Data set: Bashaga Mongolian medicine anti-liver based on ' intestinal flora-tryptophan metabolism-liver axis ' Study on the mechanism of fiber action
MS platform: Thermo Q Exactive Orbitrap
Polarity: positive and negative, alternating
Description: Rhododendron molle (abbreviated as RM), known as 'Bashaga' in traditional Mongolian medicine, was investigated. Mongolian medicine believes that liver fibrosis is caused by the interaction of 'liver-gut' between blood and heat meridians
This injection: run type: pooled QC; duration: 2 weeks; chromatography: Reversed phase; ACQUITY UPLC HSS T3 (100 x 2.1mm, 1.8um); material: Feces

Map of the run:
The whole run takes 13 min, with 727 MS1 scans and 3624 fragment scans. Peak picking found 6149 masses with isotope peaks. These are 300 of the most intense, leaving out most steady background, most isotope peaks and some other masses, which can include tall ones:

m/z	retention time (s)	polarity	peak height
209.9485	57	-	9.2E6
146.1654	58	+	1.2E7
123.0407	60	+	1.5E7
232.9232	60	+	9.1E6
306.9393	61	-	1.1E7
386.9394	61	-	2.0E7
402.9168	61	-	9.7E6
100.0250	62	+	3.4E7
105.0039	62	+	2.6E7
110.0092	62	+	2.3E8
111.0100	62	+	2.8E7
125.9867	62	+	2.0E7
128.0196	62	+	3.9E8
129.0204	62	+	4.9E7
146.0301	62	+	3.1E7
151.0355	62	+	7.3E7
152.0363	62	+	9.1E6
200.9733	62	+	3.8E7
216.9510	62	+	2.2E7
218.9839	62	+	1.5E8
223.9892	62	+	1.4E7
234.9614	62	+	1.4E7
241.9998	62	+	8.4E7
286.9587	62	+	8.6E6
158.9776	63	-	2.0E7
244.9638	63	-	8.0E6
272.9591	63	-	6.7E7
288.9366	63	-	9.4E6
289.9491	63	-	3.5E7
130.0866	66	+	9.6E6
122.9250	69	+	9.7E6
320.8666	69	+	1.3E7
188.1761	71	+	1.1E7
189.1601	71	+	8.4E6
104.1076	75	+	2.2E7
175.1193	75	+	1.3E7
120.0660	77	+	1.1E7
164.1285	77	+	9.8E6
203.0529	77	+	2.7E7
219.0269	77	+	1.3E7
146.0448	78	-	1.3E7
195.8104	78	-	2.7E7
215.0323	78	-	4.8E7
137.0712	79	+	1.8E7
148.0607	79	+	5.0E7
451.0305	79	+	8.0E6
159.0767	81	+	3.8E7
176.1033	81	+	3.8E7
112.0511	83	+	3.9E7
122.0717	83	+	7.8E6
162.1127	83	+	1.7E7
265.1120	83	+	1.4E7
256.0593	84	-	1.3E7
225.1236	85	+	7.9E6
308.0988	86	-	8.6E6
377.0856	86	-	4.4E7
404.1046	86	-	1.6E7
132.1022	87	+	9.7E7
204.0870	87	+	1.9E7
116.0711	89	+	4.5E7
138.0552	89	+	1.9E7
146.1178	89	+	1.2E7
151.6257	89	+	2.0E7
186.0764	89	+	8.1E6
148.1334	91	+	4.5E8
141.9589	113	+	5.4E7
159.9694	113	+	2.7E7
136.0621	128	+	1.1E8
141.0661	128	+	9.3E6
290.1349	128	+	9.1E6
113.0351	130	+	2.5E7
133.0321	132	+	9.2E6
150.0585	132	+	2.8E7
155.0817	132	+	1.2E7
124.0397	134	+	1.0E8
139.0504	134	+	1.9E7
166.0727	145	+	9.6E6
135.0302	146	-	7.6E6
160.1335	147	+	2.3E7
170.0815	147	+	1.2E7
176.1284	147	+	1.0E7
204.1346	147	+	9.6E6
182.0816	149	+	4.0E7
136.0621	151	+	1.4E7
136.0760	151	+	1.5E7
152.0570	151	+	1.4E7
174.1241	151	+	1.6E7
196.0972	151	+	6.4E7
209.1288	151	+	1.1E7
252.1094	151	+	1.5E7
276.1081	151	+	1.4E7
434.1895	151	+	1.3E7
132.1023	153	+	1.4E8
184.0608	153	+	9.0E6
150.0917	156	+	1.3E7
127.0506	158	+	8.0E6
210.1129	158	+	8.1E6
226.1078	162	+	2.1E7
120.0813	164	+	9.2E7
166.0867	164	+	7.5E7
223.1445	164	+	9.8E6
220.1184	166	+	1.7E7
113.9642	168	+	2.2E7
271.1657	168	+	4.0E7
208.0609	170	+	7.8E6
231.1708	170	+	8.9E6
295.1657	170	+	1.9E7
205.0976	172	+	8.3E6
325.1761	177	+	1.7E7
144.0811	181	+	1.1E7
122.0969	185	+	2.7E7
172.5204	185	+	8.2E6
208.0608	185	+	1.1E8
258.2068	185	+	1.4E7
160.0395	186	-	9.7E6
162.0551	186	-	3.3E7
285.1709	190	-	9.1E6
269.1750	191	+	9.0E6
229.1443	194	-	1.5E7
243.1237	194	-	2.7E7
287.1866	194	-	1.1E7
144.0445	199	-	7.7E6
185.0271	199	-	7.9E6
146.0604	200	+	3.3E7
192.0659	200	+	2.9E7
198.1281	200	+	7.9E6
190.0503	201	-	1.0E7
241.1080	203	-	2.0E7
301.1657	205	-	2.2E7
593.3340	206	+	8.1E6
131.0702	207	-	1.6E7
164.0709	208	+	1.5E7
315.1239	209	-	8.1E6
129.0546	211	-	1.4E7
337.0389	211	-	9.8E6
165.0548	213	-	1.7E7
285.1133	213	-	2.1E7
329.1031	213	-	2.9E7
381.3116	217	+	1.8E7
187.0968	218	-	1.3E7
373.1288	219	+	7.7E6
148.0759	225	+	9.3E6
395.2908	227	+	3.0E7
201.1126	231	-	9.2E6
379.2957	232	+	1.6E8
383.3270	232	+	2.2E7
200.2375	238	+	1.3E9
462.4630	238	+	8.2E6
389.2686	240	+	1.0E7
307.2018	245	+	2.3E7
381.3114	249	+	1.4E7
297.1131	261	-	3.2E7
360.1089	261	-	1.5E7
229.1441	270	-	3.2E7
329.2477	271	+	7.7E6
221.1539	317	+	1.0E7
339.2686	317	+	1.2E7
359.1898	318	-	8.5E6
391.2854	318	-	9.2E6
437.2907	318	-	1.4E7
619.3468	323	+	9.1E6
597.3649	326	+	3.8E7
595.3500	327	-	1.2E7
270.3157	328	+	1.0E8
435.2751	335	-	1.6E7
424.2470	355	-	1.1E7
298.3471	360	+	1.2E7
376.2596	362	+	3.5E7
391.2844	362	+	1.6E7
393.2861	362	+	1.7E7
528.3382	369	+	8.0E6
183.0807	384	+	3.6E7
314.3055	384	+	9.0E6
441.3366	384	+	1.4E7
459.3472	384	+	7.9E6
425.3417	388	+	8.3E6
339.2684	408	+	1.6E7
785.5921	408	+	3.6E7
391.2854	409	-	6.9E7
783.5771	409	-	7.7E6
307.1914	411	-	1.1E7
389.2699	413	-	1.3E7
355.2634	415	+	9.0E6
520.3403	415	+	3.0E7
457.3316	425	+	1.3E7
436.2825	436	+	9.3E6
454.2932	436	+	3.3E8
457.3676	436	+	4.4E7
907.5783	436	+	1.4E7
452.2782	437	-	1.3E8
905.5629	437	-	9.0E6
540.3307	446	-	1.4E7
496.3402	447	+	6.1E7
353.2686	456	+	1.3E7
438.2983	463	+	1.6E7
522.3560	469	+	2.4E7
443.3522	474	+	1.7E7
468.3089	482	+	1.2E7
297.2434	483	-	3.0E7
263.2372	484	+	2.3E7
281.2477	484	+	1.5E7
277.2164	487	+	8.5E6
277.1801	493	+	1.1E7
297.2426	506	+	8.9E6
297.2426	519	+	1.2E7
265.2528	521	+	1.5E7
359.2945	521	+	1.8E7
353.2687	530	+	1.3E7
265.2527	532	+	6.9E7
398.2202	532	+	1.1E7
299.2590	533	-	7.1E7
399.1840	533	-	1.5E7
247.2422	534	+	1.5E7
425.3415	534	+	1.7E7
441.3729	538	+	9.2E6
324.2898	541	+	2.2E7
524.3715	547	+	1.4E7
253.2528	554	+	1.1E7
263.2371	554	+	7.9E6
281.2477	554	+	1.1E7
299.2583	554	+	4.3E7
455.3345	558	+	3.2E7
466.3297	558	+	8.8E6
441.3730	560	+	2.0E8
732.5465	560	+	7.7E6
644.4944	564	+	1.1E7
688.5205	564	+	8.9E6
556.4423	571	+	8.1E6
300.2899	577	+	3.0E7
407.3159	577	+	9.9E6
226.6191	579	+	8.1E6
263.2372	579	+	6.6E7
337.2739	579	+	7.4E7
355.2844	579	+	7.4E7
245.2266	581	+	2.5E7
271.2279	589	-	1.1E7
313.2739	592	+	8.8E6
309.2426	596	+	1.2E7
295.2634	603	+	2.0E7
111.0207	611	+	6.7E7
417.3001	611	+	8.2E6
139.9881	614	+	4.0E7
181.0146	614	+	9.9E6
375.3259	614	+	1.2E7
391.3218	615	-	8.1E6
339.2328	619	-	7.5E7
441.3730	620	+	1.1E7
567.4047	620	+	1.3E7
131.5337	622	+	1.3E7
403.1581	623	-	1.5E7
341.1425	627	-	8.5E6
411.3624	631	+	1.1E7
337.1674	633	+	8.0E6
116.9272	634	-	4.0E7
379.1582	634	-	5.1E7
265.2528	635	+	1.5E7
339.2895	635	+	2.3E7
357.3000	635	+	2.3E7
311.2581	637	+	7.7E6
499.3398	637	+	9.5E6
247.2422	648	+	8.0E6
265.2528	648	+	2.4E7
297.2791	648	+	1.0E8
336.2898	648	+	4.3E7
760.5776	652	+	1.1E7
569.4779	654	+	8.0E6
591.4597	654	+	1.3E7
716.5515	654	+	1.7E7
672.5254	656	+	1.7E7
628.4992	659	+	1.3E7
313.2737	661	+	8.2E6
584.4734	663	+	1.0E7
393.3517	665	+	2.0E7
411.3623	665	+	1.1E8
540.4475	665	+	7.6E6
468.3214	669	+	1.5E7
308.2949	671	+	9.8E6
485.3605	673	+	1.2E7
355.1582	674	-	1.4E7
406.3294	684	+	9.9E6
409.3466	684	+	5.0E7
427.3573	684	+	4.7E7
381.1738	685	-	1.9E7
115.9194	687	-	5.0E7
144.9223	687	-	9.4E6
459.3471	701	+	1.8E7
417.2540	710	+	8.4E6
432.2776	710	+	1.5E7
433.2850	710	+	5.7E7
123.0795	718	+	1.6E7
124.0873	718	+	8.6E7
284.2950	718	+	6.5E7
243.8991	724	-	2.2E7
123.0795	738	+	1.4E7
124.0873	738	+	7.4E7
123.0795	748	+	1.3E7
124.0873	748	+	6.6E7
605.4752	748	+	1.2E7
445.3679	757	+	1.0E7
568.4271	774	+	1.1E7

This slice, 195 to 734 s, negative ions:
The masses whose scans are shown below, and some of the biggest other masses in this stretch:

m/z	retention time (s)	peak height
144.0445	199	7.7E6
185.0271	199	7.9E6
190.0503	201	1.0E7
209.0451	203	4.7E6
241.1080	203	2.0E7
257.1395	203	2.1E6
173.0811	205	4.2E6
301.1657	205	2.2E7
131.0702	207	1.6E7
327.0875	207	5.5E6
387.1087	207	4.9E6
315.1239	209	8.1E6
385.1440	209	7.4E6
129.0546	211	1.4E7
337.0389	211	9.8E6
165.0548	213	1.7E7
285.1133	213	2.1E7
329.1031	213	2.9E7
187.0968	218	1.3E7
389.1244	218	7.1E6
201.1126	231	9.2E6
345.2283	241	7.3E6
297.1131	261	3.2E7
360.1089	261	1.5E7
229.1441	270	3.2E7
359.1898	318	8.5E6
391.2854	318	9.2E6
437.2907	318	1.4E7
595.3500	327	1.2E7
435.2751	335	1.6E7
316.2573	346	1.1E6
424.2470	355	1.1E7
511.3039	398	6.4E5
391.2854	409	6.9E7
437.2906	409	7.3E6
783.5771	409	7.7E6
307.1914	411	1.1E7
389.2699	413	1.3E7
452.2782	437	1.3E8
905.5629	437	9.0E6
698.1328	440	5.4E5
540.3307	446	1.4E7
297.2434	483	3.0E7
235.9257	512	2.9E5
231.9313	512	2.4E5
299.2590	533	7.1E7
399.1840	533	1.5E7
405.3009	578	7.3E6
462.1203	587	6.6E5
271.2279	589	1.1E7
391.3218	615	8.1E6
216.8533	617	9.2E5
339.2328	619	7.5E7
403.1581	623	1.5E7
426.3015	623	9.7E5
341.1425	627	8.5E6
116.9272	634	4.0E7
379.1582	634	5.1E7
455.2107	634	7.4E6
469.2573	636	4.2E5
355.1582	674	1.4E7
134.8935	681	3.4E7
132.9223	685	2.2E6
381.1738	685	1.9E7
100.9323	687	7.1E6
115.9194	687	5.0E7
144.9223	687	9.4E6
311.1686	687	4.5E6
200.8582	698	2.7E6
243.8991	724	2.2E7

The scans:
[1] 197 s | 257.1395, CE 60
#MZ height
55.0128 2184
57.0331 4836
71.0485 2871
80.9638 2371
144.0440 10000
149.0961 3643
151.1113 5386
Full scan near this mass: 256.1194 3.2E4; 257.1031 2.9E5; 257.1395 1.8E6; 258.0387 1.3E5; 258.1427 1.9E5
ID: Ion formula probably C13H21O5-.

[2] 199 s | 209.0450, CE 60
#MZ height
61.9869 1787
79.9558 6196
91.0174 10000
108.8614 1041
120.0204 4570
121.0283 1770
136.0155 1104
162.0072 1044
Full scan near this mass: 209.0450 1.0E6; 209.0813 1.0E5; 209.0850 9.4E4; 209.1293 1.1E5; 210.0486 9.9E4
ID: Ion formula probably C10H9O5-.

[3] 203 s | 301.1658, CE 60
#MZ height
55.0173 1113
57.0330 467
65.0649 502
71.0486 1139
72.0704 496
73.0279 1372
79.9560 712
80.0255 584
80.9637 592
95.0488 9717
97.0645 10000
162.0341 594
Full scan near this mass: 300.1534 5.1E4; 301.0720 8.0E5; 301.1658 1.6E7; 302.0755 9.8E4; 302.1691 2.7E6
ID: C15H25O6-; most likely C15H26O6 as [M-H]-. No structure assigned.

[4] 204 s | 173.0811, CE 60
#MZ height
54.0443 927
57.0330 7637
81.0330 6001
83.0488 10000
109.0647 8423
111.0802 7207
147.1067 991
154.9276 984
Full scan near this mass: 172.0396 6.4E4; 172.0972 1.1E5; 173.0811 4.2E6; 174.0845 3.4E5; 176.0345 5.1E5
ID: C8H13O4-; most likely C8H14O4 as [M-H]-. No structure assigned.

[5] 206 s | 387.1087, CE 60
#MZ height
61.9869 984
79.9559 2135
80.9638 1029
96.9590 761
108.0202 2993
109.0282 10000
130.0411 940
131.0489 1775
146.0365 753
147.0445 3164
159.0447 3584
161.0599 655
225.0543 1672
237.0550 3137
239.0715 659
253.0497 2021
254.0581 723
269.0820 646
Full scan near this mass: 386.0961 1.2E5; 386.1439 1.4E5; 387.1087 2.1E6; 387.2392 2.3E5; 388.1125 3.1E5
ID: Composition C20H19O8-; not identified further. Another ion of the same compound would help confirm this.

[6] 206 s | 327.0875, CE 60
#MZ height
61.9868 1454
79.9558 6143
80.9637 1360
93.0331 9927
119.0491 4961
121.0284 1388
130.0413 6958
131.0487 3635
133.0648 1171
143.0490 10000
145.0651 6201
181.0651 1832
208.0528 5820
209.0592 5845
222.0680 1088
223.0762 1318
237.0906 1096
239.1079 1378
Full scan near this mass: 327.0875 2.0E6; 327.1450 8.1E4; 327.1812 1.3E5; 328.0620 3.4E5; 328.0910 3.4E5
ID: Composition C18H15O6-; not identified further.

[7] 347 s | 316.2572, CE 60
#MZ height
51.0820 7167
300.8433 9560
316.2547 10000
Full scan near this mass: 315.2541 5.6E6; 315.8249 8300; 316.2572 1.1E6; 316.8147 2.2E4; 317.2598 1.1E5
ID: Ion formula probably C18H35O4-. The selected precursor is its M+1 isotope peak.

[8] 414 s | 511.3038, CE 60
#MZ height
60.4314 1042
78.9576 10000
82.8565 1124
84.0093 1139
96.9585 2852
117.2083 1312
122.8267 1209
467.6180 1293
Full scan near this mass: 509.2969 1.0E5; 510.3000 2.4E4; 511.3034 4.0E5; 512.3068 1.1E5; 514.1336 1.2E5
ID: Ion formula probably C24H48O9P-.

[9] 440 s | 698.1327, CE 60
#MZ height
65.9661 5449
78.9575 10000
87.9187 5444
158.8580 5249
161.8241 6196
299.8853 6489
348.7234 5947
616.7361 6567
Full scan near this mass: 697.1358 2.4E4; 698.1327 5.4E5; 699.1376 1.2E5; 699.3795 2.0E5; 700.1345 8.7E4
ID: Reads as inorganic or metal-containing ion. Confidence 0.65.

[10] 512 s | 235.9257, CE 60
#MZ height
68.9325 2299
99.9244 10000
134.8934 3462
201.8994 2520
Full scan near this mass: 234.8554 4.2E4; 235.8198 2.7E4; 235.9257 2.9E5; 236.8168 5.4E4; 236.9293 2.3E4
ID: Reads as inorganic or metal-containing ion. Confidence 0.65.

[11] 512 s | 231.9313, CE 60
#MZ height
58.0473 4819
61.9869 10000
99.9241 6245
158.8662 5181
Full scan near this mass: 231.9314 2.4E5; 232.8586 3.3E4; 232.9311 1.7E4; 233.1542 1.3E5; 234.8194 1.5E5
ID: Reads as inorganic or metal-containing ion. Confidence 0.65.

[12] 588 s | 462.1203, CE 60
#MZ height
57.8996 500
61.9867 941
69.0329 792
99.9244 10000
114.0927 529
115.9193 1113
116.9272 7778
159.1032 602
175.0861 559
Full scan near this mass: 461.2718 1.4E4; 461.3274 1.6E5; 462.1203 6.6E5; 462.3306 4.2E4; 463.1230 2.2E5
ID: Fragments with one fitting formula: 159.1032 C8H15O3-, 114.0927 C6H12NO-.

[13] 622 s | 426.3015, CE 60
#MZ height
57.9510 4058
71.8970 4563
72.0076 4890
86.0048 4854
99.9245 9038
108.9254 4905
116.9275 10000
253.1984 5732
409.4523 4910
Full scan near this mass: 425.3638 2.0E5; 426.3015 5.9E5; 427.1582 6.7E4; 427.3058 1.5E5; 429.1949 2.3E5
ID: Ion formula probably C27H40NO3-. Much of the strong signal is not assigned to this ion.

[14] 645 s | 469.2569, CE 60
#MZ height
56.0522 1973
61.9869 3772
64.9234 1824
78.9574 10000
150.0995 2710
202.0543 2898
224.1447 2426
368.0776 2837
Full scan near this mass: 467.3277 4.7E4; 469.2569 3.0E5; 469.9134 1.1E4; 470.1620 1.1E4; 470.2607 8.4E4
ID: Ion formula probably C21H42O9P-. This scan alone may not settle the call. Much of the strong signal is not assigned to this ion.

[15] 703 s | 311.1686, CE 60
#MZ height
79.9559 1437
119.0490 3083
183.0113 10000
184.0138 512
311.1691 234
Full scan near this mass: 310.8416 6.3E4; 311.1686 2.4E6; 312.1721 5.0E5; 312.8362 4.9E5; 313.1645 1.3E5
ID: Composition C17H27O3S-; not identified further. This scan alone may not settle the call.

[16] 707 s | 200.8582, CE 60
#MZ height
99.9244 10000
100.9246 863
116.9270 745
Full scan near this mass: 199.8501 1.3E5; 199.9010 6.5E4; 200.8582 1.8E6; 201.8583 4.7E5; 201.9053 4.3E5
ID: Reads as inorganic or metal-containing ion. Confidence 0.80.

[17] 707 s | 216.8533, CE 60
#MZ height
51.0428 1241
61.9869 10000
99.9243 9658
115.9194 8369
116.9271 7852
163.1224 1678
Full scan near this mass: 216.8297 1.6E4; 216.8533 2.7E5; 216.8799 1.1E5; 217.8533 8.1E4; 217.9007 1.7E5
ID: Reads as inorganic or metal-containing ion. Confidence 0.80.

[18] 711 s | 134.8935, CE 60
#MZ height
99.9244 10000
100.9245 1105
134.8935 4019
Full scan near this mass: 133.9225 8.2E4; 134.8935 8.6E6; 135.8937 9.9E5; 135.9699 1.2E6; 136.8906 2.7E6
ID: Reads as inorganic or metal-containing ion. This scan alone may not settle the call. Confidence 0.78.

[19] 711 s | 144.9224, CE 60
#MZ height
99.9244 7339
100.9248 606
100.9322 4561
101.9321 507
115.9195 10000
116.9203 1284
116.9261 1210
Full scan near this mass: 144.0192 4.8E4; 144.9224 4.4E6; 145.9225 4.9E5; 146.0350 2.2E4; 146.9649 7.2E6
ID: Reads as inorganic or metal-containing ion. Confidence 0.80.

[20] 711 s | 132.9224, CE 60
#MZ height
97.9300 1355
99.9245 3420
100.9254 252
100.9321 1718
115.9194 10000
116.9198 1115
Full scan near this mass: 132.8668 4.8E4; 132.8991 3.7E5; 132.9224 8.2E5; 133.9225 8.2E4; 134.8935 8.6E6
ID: Reads as inorganic or metal-containing ion. Confidence 0.80.

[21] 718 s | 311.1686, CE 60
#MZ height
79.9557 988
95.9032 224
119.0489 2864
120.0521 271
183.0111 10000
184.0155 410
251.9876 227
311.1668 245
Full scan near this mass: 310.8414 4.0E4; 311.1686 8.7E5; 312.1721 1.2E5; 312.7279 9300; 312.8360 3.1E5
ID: Composition C17H27O3S-; not identified further. This scan alone may not settle the call.

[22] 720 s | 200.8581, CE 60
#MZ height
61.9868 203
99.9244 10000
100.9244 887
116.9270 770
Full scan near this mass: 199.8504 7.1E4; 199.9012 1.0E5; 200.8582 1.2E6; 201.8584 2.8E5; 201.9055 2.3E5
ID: Reads as inorganic or metal-containing ion. Confidence 0.80.

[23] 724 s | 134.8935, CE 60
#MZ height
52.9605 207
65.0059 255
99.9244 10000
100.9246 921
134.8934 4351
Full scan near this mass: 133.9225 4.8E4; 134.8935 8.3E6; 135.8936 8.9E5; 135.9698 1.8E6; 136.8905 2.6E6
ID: Reads as inorganic or metal-containing ion. This scan alone may not settle the call. Confidence 0.78.

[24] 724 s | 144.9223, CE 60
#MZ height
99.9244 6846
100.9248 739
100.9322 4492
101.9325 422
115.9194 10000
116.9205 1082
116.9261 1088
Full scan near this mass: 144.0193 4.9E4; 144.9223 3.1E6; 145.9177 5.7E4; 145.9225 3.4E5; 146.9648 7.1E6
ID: Reads as inorganic or metal-containing ion. Confidence 0.80.

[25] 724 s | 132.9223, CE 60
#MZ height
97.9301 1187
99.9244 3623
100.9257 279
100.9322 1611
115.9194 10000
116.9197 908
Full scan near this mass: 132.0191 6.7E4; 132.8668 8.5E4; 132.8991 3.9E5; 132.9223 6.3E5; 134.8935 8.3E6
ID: Reads as inorganic or metal-containing ion. Confidence 0.80.

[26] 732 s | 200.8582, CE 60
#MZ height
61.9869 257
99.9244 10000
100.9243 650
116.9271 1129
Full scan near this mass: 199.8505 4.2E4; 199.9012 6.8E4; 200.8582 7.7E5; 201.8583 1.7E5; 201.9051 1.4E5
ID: Reads as inorganic or metal-containing ion. Confidence 0.80.

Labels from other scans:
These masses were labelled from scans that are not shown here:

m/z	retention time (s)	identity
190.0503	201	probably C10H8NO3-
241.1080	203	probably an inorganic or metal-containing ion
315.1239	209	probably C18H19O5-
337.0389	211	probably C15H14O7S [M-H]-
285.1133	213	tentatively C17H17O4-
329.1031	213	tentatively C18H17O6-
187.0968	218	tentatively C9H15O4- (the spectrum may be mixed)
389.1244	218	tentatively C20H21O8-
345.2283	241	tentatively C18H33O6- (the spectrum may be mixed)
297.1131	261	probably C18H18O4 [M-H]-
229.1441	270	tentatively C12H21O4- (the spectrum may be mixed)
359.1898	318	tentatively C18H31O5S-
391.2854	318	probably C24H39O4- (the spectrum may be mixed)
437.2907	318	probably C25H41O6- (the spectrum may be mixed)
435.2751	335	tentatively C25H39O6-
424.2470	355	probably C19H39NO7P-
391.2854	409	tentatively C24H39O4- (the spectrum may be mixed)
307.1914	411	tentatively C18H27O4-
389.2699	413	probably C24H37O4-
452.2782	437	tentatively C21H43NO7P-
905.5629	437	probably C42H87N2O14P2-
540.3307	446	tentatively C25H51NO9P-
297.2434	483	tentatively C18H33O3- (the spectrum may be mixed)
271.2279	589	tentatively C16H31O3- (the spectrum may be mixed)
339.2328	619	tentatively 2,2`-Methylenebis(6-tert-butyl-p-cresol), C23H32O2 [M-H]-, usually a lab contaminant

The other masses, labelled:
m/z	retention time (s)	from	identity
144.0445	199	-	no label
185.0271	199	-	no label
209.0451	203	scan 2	tentatively C10H9O5-
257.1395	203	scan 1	tentatively C13H21O5-
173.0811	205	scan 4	probably C8H14O4 [M-H]-
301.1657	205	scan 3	probably C15H26O6 [M-H]-
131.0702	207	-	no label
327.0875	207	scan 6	probably C18H15O6-
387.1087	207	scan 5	probably C20H19O8-
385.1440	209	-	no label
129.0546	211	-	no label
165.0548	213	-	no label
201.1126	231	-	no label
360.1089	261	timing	probably [M+NO3]- of the molecule that gives 297.1131 (C18H18O4)
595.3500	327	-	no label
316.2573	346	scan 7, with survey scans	probably an isotope peak of 315.2542
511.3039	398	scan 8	tentatively C24H48O9P-
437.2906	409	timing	probably [M+HCOO]- of the molecule that gives 391.2854 (tentatively C24H40O4)
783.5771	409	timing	probably [2M-H]- of the molecule that gives 391.2854 (tentatively C24H40O4)
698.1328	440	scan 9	probably an inorganic or metal-containing ion
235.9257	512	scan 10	probably an inorganic or metal-containing ion
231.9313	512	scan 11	probably an inorganic or metal-containing ion
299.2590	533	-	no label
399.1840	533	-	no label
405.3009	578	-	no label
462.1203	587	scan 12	no label
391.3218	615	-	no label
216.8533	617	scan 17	probably an inorganic or metal-containing ion
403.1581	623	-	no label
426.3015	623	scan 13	tentatively C27H40NO3- (the spectrum may be mixed)
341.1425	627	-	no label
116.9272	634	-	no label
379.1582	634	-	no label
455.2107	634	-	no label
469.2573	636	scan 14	tentatively C21H42O9P- (the spectrum may be mixed)
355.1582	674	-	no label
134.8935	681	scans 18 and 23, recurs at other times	probably an inorganic or metal-containing ion (perhaps background, or a peak's tail)
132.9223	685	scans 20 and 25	probably an inorganic or metal-containing ion
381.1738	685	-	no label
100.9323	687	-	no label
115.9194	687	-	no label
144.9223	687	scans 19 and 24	probably an inorganic or metal-containing ion
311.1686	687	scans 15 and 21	probably C17H27O3S-
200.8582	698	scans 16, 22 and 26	probably an inorganic or metal-containing ion
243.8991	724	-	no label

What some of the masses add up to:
- At 261 s, 2 masses probably come from one molecule, C18H18O4: 297.1131 [M-H]- and 360.1089 [M+NO3]-.
- At 409 s, 3 masses probably come from one molecule, C24H40O4: 391.2854 [M-H]-, 437.2906 [M+HCOO]- and 783.5771 [2M-H]-.